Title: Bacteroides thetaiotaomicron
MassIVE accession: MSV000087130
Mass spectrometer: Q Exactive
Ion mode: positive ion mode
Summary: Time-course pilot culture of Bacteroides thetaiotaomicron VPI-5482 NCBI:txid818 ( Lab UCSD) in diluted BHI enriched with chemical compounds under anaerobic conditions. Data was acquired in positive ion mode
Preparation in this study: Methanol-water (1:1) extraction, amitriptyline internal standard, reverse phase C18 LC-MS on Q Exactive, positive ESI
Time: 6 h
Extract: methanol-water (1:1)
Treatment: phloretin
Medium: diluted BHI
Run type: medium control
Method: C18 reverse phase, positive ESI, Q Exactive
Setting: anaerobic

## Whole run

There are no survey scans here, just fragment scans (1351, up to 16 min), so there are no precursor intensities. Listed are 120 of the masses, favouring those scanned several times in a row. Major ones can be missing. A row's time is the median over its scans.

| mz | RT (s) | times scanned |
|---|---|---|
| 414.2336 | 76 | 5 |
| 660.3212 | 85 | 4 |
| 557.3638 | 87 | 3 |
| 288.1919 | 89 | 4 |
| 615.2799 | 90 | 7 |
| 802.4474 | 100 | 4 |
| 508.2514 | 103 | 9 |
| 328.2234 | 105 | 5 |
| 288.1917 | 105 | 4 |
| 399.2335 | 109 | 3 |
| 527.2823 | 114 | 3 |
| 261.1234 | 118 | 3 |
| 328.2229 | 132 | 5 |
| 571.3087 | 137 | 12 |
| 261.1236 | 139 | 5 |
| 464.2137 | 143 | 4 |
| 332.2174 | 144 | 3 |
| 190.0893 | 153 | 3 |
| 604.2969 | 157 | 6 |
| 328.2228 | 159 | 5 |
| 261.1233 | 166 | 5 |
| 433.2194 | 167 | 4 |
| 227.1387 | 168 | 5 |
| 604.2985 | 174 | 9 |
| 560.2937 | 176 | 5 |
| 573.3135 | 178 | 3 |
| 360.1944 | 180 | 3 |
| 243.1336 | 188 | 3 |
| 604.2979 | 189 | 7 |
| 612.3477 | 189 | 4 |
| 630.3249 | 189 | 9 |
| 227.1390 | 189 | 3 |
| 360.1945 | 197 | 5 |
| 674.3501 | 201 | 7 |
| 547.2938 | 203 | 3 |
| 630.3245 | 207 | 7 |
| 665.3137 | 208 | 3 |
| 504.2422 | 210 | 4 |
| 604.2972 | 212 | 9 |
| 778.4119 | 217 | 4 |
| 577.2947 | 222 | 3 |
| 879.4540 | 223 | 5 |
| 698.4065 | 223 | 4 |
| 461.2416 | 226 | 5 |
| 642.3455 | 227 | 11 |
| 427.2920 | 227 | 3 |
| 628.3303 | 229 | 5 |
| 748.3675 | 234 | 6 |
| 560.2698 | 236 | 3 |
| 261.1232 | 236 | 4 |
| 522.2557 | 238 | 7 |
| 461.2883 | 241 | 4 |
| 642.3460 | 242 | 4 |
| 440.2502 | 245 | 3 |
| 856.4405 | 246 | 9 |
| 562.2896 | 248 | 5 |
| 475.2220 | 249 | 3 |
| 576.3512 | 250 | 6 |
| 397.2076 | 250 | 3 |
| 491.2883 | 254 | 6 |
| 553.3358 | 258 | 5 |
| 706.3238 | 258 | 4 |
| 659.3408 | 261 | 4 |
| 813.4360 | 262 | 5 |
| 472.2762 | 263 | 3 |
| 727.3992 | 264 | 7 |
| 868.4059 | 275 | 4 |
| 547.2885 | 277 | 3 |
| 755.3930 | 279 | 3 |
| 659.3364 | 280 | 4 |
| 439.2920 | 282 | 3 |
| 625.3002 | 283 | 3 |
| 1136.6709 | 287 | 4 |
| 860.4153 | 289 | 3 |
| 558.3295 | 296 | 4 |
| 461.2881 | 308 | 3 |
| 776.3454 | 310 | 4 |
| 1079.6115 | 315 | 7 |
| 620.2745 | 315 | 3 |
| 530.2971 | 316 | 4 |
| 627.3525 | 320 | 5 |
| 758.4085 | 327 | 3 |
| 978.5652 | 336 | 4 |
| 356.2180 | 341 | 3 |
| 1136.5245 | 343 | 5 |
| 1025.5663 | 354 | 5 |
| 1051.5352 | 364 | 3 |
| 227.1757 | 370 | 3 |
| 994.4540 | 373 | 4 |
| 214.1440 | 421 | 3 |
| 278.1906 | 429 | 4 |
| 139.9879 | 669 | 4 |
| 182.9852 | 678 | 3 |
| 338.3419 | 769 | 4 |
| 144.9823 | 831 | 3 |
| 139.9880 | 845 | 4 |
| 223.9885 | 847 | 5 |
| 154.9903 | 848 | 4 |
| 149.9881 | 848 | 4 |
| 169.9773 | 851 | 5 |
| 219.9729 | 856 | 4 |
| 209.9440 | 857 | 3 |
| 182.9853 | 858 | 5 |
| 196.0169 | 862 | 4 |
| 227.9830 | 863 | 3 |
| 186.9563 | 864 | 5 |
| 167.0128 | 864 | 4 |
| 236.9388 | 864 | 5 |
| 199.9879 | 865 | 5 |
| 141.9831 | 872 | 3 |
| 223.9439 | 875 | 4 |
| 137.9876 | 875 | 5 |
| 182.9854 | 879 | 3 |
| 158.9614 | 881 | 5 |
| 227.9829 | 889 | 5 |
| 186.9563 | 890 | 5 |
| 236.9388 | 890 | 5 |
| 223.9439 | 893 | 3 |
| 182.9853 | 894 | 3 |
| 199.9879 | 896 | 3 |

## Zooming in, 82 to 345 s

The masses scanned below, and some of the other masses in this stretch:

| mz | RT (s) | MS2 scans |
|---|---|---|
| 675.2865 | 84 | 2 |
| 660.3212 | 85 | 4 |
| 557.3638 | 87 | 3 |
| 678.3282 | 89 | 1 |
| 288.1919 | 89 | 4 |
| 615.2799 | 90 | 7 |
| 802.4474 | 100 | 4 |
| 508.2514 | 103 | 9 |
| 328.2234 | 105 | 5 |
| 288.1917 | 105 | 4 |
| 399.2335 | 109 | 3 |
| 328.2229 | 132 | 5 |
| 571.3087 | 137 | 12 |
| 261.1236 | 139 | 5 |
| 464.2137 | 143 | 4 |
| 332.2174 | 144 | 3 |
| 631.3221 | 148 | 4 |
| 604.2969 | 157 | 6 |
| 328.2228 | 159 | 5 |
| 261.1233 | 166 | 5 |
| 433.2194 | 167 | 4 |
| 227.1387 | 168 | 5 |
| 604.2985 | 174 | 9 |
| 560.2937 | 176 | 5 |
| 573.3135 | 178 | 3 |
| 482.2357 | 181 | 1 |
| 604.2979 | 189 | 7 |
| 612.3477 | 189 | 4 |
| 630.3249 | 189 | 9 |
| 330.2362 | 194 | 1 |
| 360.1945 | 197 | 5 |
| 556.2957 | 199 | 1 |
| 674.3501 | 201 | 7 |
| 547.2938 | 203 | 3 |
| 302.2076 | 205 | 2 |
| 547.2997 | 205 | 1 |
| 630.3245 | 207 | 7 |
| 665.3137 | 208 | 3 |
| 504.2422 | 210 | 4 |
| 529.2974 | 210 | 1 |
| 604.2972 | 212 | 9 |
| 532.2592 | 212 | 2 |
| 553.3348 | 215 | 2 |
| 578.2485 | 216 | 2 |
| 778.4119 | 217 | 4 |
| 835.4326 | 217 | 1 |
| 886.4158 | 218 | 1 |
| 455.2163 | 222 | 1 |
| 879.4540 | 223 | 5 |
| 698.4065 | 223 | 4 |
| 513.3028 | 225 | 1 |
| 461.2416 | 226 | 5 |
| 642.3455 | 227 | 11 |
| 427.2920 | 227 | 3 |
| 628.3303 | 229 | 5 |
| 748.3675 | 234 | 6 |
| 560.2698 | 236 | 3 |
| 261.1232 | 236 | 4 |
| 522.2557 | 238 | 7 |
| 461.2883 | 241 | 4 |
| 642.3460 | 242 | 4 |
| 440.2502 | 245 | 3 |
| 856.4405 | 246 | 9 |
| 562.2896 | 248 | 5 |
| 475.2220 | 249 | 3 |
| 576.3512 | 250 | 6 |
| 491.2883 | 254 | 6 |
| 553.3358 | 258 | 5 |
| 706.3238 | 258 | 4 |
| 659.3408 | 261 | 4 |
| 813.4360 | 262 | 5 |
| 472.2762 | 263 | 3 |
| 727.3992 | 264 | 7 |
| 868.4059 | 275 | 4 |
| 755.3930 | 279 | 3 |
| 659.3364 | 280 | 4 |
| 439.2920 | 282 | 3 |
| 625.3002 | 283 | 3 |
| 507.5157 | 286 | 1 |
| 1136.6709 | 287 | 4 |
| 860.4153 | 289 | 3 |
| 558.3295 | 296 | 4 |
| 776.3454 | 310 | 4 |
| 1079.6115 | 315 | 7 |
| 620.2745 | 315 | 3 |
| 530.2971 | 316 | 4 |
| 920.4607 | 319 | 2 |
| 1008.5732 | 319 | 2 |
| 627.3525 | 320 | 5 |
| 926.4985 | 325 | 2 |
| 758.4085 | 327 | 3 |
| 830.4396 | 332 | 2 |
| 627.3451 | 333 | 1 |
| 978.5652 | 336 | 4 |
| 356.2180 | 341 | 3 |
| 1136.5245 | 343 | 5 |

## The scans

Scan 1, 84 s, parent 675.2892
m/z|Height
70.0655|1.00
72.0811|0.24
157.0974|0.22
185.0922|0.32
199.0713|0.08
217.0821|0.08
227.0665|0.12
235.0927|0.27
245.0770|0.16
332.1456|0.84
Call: By mass alone: 157.0974 C7H13N2O2+, 72.0811 C4H10N+, 70.0655 C4H8N+.

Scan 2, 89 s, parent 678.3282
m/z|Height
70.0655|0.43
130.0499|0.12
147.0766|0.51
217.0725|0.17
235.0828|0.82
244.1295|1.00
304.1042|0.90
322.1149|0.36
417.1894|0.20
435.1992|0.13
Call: By mass alone: 147.0766 C5H11N2O3+, 130.0499 C5H8NO3+, 70.0655 C4H8N+.

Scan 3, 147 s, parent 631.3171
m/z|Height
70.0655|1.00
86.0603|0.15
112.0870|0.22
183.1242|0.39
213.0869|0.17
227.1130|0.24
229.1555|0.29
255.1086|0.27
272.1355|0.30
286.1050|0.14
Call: By mass alone: 112.0870 C5H10N3+, 86.0603 C4H8NO+, 70.0655 C4H8N+.

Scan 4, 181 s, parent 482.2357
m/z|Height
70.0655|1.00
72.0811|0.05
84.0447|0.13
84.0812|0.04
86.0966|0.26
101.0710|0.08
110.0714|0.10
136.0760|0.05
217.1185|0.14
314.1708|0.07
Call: Candidate ion formulas, none certain: C19H36N3O11+ 0.14. By mass alone: 110.0714 C5H8N3+, 101.0710 C4H9N2O+, 86.0966 C5H12N+, 84.0447 C4H6NO+, 72.0811 C4H10N+, 70.0655 C4H8N+.

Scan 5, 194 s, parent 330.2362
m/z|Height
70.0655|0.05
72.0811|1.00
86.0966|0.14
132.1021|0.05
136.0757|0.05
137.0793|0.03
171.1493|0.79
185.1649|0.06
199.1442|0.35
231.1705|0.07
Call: By mass alone: 86.0966 C5H12N+, 72.0811 C4H10N+.

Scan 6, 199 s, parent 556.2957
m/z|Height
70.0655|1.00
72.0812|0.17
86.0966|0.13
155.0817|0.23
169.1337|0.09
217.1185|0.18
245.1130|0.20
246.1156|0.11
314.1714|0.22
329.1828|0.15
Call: By mass alone: 169.1337 C9H17N2O+, 155.0817 C7H11N2O2+, 86.0966 C5H12N+, 72.0812 C4H10N+, 70.0655 C4H8N+.

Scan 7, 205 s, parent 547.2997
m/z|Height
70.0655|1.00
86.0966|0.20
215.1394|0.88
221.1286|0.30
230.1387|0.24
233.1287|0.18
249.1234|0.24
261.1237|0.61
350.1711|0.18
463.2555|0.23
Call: By mass alone: 86.0966 C5H12N+, 70.0655 C4H8N+.

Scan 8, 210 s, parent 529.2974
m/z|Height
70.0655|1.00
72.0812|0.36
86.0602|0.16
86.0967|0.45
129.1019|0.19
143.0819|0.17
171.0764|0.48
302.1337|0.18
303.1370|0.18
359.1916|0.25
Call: C23H41N6O8+; most likely C23H40N6O8 as [M+H]+. No structure assigned. This scan alone may not settle the call.
Fragment ions: 359.1916 C15H27N4O6+ (C8H14N2O2 lost) | 171.0764 C7H11N2O3+ | 143.0819 C6H11N2O2+ | 129.1019 C6H13N2O+ | 86.0967 C5H12N+ | 86.0602 C4H8NO+ | 72.0812 C4H10N+ | 70.0655 C4H8N+

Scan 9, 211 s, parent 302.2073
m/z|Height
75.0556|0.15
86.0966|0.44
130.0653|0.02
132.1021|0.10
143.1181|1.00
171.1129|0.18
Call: C14H28N3O4+; most likely C14H27N3O4 as [M+H]+. No structure assigned.
Structure candidates for C14H27N3O4 [M+H]+, most likely first: Gly-Ile-Ile, CCC(C)C(NC(=O)C(NC(=O)CN)C(C)CC)C(=O)O: 17% | Gly-Leu-Ile, CCC(C)C(NC(=O)C(CC(C)C)NC(=O)CN)C(=O)O: 5% | Gly-Ile-Leu, CCC(C)C(NC(=O)CN)C(=O)NC(CC(C)C)C(=O)O: 4% | not listed: 74%
Fragment ions: 171.1129 C8H15N2O2+ (C6H13NO2 lost) | 143.1181 C7H15N2O+ (C7H13NO3 lost) | 132.1021 C6H14NO2+ (C8H14N2O2 lost) | 86.0966 C5H12N+ | 75.0556 C2H7N2O+

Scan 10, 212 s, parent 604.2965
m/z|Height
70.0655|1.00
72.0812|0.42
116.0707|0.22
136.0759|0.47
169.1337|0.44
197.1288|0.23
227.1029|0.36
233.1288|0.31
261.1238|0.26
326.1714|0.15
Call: Likely beta-casochemotide-1, CC(C)C(NC(=O)C1CCCN1C(=O)C(N)Cc1ccc(O)cc1)C(=O)NC(CCC(=O)O)C(=O)N1CCCC1C(=O)O or a close isomer (C29H41N5O9, [M+H]+). Class: Polypeptides.
Fragment ions: 326.1714 C15H24N3O5+ | 261.1238 C14H17N2O3+ | 233.1288 C13H17N2O2+ | 227.1029 C10H15N2O4+ | 197.1288 C10H17N2O2+ | 169.1337 C9H17N2O+ | 136.0759 C8H10NO+ | 116.0707 C5H10NO2+ | 72.0812 C4H10N+ | 70.0655 C4H8N+

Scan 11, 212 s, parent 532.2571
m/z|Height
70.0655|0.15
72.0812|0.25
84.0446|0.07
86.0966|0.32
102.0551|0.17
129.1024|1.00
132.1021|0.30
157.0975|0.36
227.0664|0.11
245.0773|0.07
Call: By mass alone: 157.0975 C7H13N2O2+, 132.1021 C6H14NO2+, 129.1024 C6H13N2O+, 102.0551 C4H8NO2+, 86.0966 C5H12N+, 84.0446 C4H6NO+, 72.0812 C4H10N+, 70.0655 C4H8N+.

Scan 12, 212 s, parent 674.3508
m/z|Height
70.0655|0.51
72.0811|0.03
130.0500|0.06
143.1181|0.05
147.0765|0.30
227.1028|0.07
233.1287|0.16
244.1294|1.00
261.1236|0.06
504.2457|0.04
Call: [M+H]+ of C32H47N7O9; a weak lead is CC(N)C(=O)NC(C(=O)N1CCCC1C(=O)NC(Cc1ccc(O)cc1)C(=O)N1CCCC1C(=O)NC(CCC(N)=O)C(=O)O)C(C)C or something close to it. Class: Carboxylic acids and derivatives.
Fragment ions: 261.1236 C14H17N2O3+ | 244.1294 C10H18N3O4+ | 233.1287 C13H17N2O2+ | 227.1028 C10H15N2O4+ | 147.0765 C5H11N2O3+ | 143.1181 C7H15N2O+ | 130.0500 C5H8NO3+ | 70.0655 C4H8N+

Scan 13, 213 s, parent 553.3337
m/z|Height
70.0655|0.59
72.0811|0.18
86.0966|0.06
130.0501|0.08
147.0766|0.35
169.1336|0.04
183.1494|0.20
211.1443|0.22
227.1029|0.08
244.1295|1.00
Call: [M+H]+ of C26H44N6O7; a weak lead is CC(C)CC(N)C(=O)N1CCCC1C(=O)NC(C(=O)N1CCCC1C(=O)NC(CCC(N)=O)C(=O)O)C(C)C or something close to it.
Fragment ions: 244.1295 C10H18N3O4+ | 227.1029 C10H15N2O4+ | 211.1443 C11H19N2O2+ | 183.1494 C10H19N2O+ | 147.0766 C5H11N2O3+ | 130.0501 C5H8NO3+ | 86.0966 C5H12N+ | 72.0811 C4H10N+ | 70.0655 C4H8N+

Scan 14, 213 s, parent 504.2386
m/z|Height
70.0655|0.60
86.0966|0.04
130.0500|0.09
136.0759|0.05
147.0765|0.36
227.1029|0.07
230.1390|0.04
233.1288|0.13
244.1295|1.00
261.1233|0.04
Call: Best ion formula, uncertain: C22H38N3O8S+. Another ion of the same compound would help confirm this.
Fragment ions: 244.1295 C10H18N3O4+ | 233.1288 C13H17N2O2+ | 230.1390 C11H20NO4+ | 227.1029 C10H15N2O4+ | 147.0765 C5H11N2O3+ | 136.0759 C8H10NO+ | 130.0500 C5H8NO3+ | 70.0655 C4H8N+

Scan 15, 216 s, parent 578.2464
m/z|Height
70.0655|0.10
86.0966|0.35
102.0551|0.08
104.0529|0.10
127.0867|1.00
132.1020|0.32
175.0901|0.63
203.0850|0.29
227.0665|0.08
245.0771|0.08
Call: C23H40N5O10S+; most likely C23H39N5O10S as [M+H]+. No structure assigned. This scan alone may not settle the call.
Fragment ions: 245.0771 C9H13N2O6+ | 227.0665 C9H11N2O5+ | 175.0901 C7H15N2OS+ | 132.1020 C6H14NO2+ | 127.0867 C6H11N2O+ | 104.0529 C4H10NS+ | 102.0551 C4H8NO2+ | 86.0966 C5H12N+ | 70.0655 C4H8N+

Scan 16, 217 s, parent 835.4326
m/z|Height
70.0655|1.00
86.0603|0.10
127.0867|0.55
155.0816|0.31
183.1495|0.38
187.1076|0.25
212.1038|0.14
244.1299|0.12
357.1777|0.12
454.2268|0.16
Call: C37H59N10O12+; most likely C37H58N10O12 as [M+H]+. No structure assigned.
Fragment ions: 212.1038 C9H14N3O3+ | 187.1076 C8H15N2O3+ | 183.1495 C10H19N2O+ | 155.0816 C7H11N2O2+ | 127.0867 C6H11N2O+ | 86.0603 C4H8NO+ | 70.0655 C4H8N+

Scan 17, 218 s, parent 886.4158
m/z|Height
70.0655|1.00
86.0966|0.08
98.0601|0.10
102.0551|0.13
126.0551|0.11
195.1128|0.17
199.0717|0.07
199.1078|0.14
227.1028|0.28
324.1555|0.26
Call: By mass alone: 126.0551 C6H8NO2+, 102.0551 C4H8NO2+, 98.0601 C5H8NO+, 86.0966 C5H12N+, 70.0655 C4H8N+.

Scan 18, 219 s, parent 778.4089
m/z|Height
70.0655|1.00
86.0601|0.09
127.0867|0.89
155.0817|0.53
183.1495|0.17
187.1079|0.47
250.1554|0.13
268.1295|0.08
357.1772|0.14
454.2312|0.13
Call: C35H56N9O11+; most likely C35H55N9O11 as [M+H]+. No structure assigned. Class: Polypeptides.
Structure candidates for C35H55N9O11 [M+H]+, most likely first: CC(C)CC(NC(=O)C1CCCN1C(=O)CN)C(=O)NCC(=O)N1CCCC1C(=O)N1CC(O)CC1C(=O)NCC(=O)N1CCCC1C(=O)NC(C)C(=O)O (in silico): 11% | not listed: 89%
Fragment ions: 250.1554 C13H20N3O2+ | 187.1079 C8H15N2O3+ | 183.1495 C10H19N2O+ | 155.0817 C7H11N2O2+ | 127.0867 C6H11N2O+ | 86.0601 C4H8NO+ | 70.0655 C4H8N+

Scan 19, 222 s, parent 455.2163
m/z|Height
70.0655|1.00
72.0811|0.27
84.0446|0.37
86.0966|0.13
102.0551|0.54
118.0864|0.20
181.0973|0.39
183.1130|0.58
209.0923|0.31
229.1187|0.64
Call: C20H31N4O8+; most likely C20H30N4O8 as [M+H]+. No structure assigned. Class: Polypeptides.
Structure candidates for C20H32N4O9 [M+H-H2O]+, most likely first: CC(C)C(NC(=O)C(CCC(=O)O)NC(=O)C1CCCN1C(=O)C(N)CCC(=O)O)C(=O)O (in silico): 10% | not listed: 90%
Fragment ions: 229.1187 C10H17N2O4+ | 209.0923 C10H13N2O3+ | 183.1130 C9H15N2O2+ | 181.0973 C9H13N2O2+ | 118.0864 C5H12NO2+ | 102.0551 C4H8NO2+ | 86.0966 C5H12N+ | 84.0446 C4H6NO+ | 72.0811 C4H10N+ | 70.0655 C4H8N+

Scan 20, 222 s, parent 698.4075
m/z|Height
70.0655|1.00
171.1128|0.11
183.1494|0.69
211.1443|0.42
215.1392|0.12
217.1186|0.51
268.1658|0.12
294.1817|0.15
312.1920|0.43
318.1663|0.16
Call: C32H56N7O10+; most likely C32H55N7O10 as [M+H]+. No structure assigned.
Fragment ions: 294.1817 C15H24N3O3+ | 268.1658 C13H22N3O3+ | 217.1186 C9H17N2O4+ | 215.1392 C10H19N2O3+ | 211.1443 C11H19N2O2+ | 183.1494 C10H19N2O+ | 171.1128 C8H15N2O2+ | 70.0655 C4H8N+

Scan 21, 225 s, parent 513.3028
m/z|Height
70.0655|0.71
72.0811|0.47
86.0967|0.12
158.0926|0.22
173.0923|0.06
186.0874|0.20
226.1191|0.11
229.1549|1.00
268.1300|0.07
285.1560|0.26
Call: Best ion formula, uncertain: C23H41N6O7+.
Fragment ions: 285.1560 C12H21N4O4+ | 268.1300 C12H18N3O4+ | 229.1549 C11H21N2O3+ | 226.1191 C10H16N3O3+ | 186.0874 C7H12N3O3+ | 173.0923 C7H13N2O3+ | 158.0926 C6H12N3O2+ | 86.0967 C5H12N+ | 72.0811 C4H10N+ | 70.0655 C4H8N+

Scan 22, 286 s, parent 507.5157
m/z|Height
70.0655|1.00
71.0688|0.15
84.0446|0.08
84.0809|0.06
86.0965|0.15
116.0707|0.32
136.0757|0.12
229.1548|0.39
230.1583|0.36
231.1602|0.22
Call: By mass alone: 136.0757 C8H10NO+, 116.0707 C5H10NO2+, 86.0965 C5H12N+, 84.0809 C5H10N+, 84.0446 C4H6NO+, 70.0655 C4H8N+.

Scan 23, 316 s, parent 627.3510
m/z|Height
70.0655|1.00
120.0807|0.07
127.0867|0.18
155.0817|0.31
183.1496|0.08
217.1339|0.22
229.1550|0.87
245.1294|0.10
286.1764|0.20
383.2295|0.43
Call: Likely Isoleucine, L-prolyl-phenylalanyl-prolylglycyl-prolyl-, CCC(C)C(NC(=O)C1CCCN1C(=O)CNC(=O)C1CCCN1C(=O)C(Cc1ccccc1)NC(=O)C1CCCN1)C(=O)O or a close isomer (C32H46N6O7, [M+H]+). Class: Polypeptides.
Fragment ions: 383.2295 C18H31N4O5+ | 286.1764 C13H24N3O4+ | 245.1294 C14H17N2O2+ | 229.1550 C11H21N2O3+ | 217.1339 C13H17N2O+ | 183.1496 C10H19N2O+ | 155.0817 C7H11N2O2+ | 127.0867 C6H11N2O+ | 120.0807 C8H10N+ | 70.0655 C4H8N+

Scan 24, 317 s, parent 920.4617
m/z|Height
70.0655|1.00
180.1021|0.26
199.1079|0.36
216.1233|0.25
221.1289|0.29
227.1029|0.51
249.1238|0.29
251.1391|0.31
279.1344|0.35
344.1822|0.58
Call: By mass alone: 70.0655 C4H8N+.

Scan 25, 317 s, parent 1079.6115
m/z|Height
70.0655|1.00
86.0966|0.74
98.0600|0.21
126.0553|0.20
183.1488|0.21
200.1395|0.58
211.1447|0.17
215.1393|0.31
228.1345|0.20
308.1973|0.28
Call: [M+H]+ of C49H82N12O15; a weak lead is CCC(C)C(NC(=O)C(N)CC(N)=O)C(=O)N1CCCC1C(=O)N1CCCC1C(=O)NC(CC(C)C)C(=O)NC(C(=O)NC(CCC(N)=O)C(=O)NC(C(=O)N1CCCC1C(=O)NC(C(=O)O)C(C)C)C(C)O)C(C)O or something close to it.
Structure candidates for C49H82N12O15 [M+H]+, most likely first: CCC(C)C(NC(=O)C(N)CC(N)=O)C(=O)N1CCCC1C(=O)N1CCCC1C(=O)NC(CC(C)C)C(=O)NC(C(=O)NC(CCC(N)=O)C(=O)NC(C(=O)N1CCCC1C(=O)NC(C(=O)O)C(C)C)C(C)O)C(C)O: 25% | not listed: 75%
Fragment ions: 308.1973 C16H26N3O3+ | 228.1345 C10H18N3O3+ | 215.1393 C10H19N2O3+ | 211.1447 C11H19N2O2+ | 200.1395 C9H18N3O2+ | 183.1488 C10H19N2O+ | 126.0553 C6H8NO2+ | 98.0600 C5H8NO+ | 86.0966 C5H12N+ | 70.0655 C4H8N+

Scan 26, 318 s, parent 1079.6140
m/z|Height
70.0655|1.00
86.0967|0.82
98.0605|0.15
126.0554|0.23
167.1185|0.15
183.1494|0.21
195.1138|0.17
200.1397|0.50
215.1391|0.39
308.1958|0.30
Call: [M+H]+ of C49H82N12O15; a weak lead is CCC(C)C(NC(=O)C(N)CC(N)=O)C(=O)N1CCCC1C(=O)N1CCCC1C(=O)NC(CC(C)C)C(=O)NC(C(=O)NC(CCC(N)=O)C(=O)NC(C(=O)N1CCCC1C(=O)NC(C(=O)O)C(C)C)C(C)O)C(C)O or something close to it.
Structure candidates for C49H82N12O15 [M+H]+, most likely first: CCC(C)C(NC(=O)C(N)CC(N)=O)C(=O)N1CCCC1C(=O)N1CCCC1C(=O)NC(CC(C)C)C(=O)NC(C(=O)NC(CCC(N)=O)C(=O)NC(C(=O)N1CCCC1C(=O)NC(C(=O)O)C(C)C)C(C)O)C(C)O: 25% | not listed: 75%
Fragment ions: 215.1391 C10H19N2O3+ | 200.1397 C9H18N3O2+ | 195.1138 C10H15N2O2+ | 183.1494 C10H19N2O+ | 167.1185 C9H15N2O+ | 126.0554 C6H8NO2+ | 98.0605 C5H8NO+ | 86.0967 C5H12N+ | 70.0655 C4H8N+

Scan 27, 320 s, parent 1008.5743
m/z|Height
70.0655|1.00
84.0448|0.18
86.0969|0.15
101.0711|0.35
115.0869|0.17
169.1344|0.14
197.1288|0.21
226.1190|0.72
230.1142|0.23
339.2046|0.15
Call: C46H78N11O14+; most likely C46H77N11O14 as [M+H]+. No structure assigned.
Structure candidates for C46H77N11O14 [M+H]+, most likely first: CCC(C)C(NC(=O)C(CCC(=O)O)NC(=O)C(CC(C)C)NC(=O)C(CCC(N)=O)NC(=O)C1CCCN1C(=O)C(N)C(C)C)C(=O)NC(C(=O)N1CCCC1C(=O)NC(CC(N)=O)C(=O)O)C(C)C: 27% | not listed: 73%
Fragment ions: 226.1190 C10H16N3O3+ | 197.1288 C10H17N2O2+ | 169.1344 C9H17N2O+ | 115.0869 C5H11N2O+ | 101.0711 C4H9N2O+ | 86.0969 C5H12N+ | 84.0448 C4H6NO+ | 70.0655 C4H8N+

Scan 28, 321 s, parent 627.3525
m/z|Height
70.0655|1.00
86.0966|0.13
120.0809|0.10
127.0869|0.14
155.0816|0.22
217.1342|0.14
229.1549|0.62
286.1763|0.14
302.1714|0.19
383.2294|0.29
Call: Likely Isoleucine, L-prolyl-phenylalanyl-prolylglycyl-prolyl-, CCC(C)C(NC(=O)C1CCCN1C(=O)CNC(=O)C1CCCN1C(=O)C(Cc1ccccc1)NC(=O)C1CCCN1)C(=O)O or a close isomer (C32H46N6O7, [M+H]+). Class: Polypeptides.
Fragment ions: 383.2294 C18H31N4O5+ | 302.1714 C13H24N3O5+ | 286.1763 C13H24N3O4+ | 229.1549 C11H21N2O3+ | 217.1342 C13H17N2O+ | 155.0816 C7H11N2O2+ | 127.0869 C6H11N2O+ | 120.0809 C8H10N+ | 86.0966 C5H12N+ | 70.0655 C4H8N+

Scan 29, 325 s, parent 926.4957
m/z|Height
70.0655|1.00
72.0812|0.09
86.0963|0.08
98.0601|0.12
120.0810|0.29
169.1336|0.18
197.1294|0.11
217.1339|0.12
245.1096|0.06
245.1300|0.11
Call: [M+H]+ of C45H67N9O12; a weak lead is CCC(C)C(NC(=O)C(Cc1ccccc1)NC(=O)C1CCCN1C(=O)C1CCCN1C(=O)C(N)C(C)C)C(=O)NC(CCC(N)=O)C(=O)N1CCCC1C(=O)NC(CCC(=O)O)C(=O)O or something close to it.
Structure candidates for C45H67N9O12 [M+H]+, most likely first: CCC(C)C(NC(=O)C(Cc1ccccc1)NC(=O)C1CCCN1C(=O)C1CCCN1C(=O)C(N)C(C)C)C(=O)NC(CCC(N)=O)C(=O)N1CCCC1C(=O)NC(CCC(=O)O)C(=O)O: 15% | CC(C)CC(NC(=O)C(Cc1ccccc1)NC(=O)C1CCCN1C(=O)C1CCCN1C(=O)C(N)C(C)C)C(=O)NC(CCC(N)=O)C(=O)N1CCCC1C(=O)NC(CCC(=O)O)C(=O)O (in silico): 4% | not listed: 81%
Fragment ions: 217.1339 C13H17N2O+ | 197.1294 C10H17N2O2+ | 169.1336 C9H17N2O+ | 120.0810 C8H10N+ | 98.0601 C5H8NO+ | 86.0963 C5H12N+ | 72.0812 C4H10N+ | 70.0655 C4H8N+

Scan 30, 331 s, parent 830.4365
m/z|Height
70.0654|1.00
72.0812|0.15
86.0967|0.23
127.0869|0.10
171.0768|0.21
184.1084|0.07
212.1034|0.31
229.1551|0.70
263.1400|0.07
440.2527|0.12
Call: C39H60N9O11+; most likely C39H59N9O11 as [M+H]+. No structure assigned. This scan alone may not settle the call.
Fragment ions: 263.1400 C14H19N2O3+ | 229.1551 C11H21N2O3+ | 212.1034 C9H14N3O3+ | 184.1084 C8H14N3O2+ | 171.0768 C7H11N2O3+ | 127.0869 C6H11N2O+ | 86.0967 C5H12N+ | 72.0812 C4H10N+ | 70.0654 C4H8N+

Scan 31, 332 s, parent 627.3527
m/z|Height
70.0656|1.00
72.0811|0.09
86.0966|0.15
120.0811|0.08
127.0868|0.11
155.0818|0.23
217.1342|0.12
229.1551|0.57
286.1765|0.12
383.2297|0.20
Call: Likely Isoleucine, L-prolyl-phenylalanyl-prolylglycyl-prolyl-, CCC(C)C(NC(=O)C1CCCN1C(=O)CNC(=O)C1CCCN1C(=O)C(Cc1ccccc1)NC(=O)C1CCCN1)C(=O)O or a close isomer (C32H46N6O7, [M+H]+). Class: Polypeptides.
Fragment ions: 383.2297 C18H31N4O5+ | 286.1765 C13H24N3O4+ | 229.1551 C11H21N2O3+ | 217.1342 C13H17N2O+ | 155.0818 C7H11N2O2+ | 127.0868 C6H11N2O+ | 120.0811 C8H10N+ | 86.0966 C5H12N+ | 72.0811 C4H10N+ | 70.0656 C4H8N+

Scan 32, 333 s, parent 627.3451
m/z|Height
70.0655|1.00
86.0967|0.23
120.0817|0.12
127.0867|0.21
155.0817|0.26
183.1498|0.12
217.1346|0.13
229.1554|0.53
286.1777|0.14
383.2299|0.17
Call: By mass alone: 155.0817 C7H11N2O2+, 127.0867 C6H11N2O+, 86.0967 C5H12N+, 70.0655 C4H8N+.

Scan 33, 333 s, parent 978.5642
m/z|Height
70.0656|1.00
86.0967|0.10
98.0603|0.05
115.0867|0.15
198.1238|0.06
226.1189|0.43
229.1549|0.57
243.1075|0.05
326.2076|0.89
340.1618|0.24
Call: Best ion formula, uncertain: C45H76N11O13+.
Fragment ions: 229.1549 C11H21N2O3+ | 226.1189 C10H16N3O3+ | 198.1238 C9H16N3O2+ | 115.0867 C5H11N2O+ | 98.0603 C5H8NO+ | 86.0967 C5H12N+ | 70.0656 C4H8N+

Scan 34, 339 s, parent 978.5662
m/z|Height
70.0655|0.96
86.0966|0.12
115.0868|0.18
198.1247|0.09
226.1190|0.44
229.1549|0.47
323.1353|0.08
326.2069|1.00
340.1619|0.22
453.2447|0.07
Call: Best ion formula, uncertain: C45H76N11O13+.
Fragment ions: 326.2069 C16H28N3O4+ | 229.1549 C11H21N2O3+ | 226.1190 C10H16N3O3+ | 198.1247 C9H16N3O2+ | 115.0868 C5H11N2O+ | 86.0966 C5H12N+ | 70.0655 C4H8N+

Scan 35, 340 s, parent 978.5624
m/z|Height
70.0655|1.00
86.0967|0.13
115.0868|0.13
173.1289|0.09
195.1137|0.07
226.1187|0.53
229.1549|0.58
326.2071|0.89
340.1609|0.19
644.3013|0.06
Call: Best ion formula, uncertain: C45H76N11O13+.
Fragment ions: 326.2071 C16H28N3O4+ | 229.1549 C11H21N2O3+ | 226.1187 C10H16N3O3+ | 195.1137 C10H15N2O2+ | 173.1289 C8H17N2O2+ | 115.0868 C5H11N2O+ | 86.0967 C5H12N+ | 70.0655 C4H8N+

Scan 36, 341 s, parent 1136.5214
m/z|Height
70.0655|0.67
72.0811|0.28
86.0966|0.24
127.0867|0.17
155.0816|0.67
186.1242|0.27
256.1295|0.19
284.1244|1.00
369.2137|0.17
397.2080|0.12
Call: By mass alone: 155.0816 C7H11N2O2+, 127.0867 C6H11N2O+, 86.0966 C5H12N+, 72.0811 C4H10N+, 70.0655 C4H8N+.

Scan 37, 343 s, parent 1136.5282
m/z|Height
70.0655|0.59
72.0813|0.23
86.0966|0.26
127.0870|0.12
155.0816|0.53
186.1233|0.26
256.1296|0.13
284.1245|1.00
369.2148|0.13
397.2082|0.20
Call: By mass alone: 155.0816 C7H11N2O2+, 127.0870 C6H11N2O+, 86.0966 C5H12N+, 72.0813 C4H10N+, 70.0655 C4H8N+.

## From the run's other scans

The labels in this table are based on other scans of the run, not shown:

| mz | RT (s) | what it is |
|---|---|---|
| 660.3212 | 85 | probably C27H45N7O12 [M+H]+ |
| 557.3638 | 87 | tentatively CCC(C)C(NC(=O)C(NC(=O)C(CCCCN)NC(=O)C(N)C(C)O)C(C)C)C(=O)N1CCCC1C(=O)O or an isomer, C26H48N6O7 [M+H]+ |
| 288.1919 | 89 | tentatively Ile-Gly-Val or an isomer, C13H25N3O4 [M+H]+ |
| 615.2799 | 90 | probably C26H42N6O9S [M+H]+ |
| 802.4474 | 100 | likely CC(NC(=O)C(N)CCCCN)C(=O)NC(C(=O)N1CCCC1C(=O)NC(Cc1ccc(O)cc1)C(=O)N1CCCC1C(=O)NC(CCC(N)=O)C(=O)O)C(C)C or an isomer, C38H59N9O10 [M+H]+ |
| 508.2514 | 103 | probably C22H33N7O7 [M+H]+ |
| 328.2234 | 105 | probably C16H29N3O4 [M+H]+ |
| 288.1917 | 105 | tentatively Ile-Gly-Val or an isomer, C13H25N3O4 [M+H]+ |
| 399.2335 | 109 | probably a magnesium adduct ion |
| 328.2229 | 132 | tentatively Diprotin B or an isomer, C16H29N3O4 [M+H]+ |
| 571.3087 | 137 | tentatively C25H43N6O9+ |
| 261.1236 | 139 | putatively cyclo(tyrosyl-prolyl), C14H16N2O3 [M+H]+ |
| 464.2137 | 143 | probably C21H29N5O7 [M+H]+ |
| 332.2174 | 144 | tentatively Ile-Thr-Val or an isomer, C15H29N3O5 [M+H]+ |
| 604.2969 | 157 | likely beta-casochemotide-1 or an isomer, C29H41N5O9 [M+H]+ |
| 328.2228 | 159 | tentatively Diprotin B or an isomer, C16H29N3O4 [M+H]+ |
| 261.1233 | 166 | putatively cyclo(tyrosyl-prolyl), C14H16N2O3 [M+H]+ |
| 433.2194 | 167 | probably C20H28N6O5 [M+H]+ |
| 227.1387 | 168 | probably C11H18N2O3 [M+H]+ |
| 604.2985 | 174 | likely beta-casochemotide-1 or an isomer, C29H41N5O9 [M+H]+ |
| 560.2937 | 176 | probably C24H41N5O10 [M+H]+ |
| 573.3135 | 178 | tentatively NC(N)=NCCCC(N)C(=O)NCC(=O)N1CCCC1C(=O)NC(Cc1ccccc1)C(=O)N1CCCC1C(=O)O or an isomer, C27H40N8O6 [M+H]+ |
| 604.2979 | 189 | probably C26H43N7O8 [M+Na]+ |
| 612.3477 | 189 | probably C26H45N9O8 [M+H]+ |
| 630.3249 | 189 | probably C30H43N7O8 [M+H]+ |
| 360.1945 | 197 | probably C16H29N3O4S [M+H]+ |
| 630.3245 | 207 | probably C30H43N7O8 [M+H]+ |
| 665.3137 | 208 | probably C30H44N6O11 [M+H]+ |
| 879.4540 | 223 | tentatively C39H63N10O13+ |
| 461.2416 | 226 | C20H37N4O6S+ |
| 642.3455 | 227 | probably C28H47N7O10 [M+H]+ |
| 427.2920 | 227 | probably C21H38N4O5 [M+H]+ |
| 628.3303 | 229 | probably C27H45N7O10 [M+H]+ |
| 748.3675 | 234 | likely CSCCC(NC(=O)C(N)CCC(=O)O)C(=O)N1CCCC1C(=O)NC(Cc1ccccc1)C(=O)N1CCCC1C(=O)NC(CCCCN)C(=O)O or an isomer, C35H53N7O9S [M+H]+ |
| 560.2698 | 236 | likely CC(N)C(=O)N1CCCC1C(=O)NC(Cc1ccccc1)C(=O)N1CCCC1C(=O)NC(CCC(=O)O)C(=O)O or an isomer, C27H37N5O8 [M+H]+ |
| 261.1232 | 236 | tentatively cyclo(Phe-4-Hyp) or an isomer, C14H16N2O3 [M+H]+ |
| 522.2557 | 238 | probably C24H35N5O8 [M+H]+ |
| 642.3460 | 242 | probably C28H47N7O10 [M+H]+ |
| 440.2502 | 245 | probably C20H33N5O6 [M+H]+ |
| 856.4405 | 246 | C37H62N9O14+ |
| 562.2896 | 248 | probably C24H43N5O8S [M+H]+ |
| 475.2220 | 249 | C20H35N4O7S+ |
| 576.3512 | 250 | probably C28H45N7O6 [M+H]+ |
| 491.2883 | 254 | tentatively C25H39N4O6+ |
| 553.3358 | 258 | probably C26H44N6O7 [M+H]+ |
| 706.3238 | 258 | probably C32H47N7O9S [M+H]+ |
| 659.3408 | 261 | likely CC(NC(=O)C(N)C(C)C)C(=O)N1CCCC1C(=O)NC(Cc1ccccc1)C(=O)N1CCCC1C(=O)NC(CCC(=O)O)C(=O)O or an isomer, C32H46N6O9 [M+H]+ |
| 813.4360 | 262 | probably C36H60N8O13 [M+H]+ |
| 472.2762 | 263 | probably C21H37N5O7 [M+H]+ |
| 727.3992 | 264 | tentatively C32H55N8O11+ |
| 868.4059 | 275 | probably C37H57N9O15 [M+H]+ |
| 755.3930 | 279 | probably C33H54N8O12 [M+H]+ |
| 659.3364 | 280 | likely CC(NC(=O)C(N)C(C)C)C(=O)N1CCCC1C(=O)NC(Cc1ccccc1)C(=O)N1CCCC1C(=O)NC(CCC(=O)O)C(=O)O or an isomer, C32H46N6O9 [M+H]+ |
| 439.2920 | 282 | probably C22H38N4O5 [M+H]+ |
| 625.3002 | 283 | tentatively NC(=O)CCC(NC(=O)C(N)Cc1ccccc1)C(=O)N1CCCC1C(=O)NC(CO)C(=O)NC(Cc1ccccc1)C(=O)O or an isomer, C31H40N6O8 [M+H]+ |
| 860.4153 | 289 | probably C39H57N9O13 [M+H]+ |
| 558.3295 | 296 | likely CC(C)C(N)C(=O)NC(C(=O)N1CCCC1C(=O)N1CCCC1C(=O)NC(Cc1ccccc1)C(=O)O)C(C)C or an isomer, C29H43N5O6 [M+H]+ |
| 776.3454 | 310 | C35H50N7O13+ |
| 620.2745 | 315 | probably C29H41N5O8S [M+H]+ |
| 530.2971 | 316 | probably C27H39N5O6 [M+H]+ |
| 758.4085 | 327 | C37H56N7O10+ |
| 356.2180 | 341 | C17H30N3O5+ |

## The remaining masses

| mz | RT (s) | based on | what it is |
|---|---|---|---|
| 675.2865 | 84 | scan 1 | unknown |
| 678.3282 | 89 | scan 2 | unknown |
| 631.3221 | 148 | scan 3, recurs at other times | unknown (perhaps background, or a peak's tail) |
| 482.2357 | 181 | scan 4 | unknown |
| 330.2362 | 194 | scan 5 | unknown |
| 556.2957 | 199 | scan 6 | unknown |
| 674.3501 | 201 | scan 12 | tentatively CC(N)C(=O)NC(C(=O)N1CCCC1C(=O)NC(Cc1ccc(O)cc1)C(=O)N1CCCC1C(=O)NC(CCC(N)=O)C(=O)O)C(C)C or an isomer, C32H47N7O9 [M+H]+ |
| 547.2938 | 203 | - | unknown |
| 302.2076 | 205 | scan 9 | probably C14H27N3O4 [M+H]+ |
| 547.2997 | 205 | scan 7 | unknown |
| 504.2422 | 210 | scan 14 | tentatively C22H38N3O8S+ |
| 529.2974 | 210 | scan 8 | probably C23H40N6O8 [M+H]+ |
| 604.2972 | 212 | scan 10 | likely beta-casochemotide-1 or an isomer, C29H41N5O9 [M+H]+ |
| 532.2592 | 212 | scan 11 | unknown |
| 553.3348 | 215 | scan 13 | tentatively CC(C)CC(N)C(=O)N1CCCC1C(=O)NC(C(=O)N1CCCC1C(=O)NC(CCC(N)=O)C(=O)O)C(C)C or an isomer, C26H44N6O7 [M+H]+ |
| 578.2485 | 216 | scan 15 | probably C23H39N5O10S [M+H]+ |
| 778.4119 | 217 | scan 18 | probably C35H55N9O11 [M+H]+ |
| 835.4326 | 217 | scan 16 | probably C37H58N10O12 [M+H]+ |
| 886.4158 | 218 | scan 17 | unknown |
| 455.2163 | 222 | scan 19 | probably C20H30N4O8 [M+H]+ |
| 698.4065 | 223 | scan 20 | probably C32H55N7O10 [M+H]+ |
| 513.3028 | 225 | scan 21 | tentatively C23H41N6O7+ |
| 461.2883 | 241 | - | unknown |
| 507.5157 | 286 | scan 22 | unknown |
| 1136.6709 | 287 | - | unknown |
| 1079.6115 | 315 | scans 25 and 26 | tentatively CCC(C)C(NC(=O)C(N)CC(N)=O)C(=O)N1CCCC1C(=O)N1CCCC1C(=O)NC(CC(C)C)C(=O)NC(C(=O)NC(CCC(N)=O)C(=O)NC(C(=O)N1CCCC1C(=O)NC(C(=O)O)C(C)C)C(C)O)C(C)O or an isomer, C49H82N12O15 [M+H]+ |
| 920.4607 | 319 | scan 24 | unknown |
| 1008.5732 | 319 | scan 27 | probably C46H77N11O14 [M+H]+ |
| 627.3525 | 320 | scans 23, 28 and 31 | likely Isoleucine, L-prolyl-phenylalanyl-prolylglycyl-prolyl- or an isomer, C32H46N6O7 [M+H]+ |
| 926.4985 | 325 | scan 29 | tentatively CCC(C)C(NC(=O)C(Cc1ccccc1)NC(=O)C1CCCN1C(=O)C1CCCN1C(=O)C(N)C(C)C)C(=O)NC(CCC(N)=O)C(=O)N1CCCC1C(=O)NC(CCC(=O)O)C(=O)O or an isomer, C45H67N9O12 [M+H]+ |
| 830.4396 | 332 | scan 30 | probably C39H59N9O11 [M+H]+ |
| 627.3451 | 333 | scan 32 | unknown |
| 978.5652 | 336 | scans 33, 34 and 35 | tentatively C45H76N11O13+ |
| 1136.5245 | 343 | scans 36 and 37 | unknown |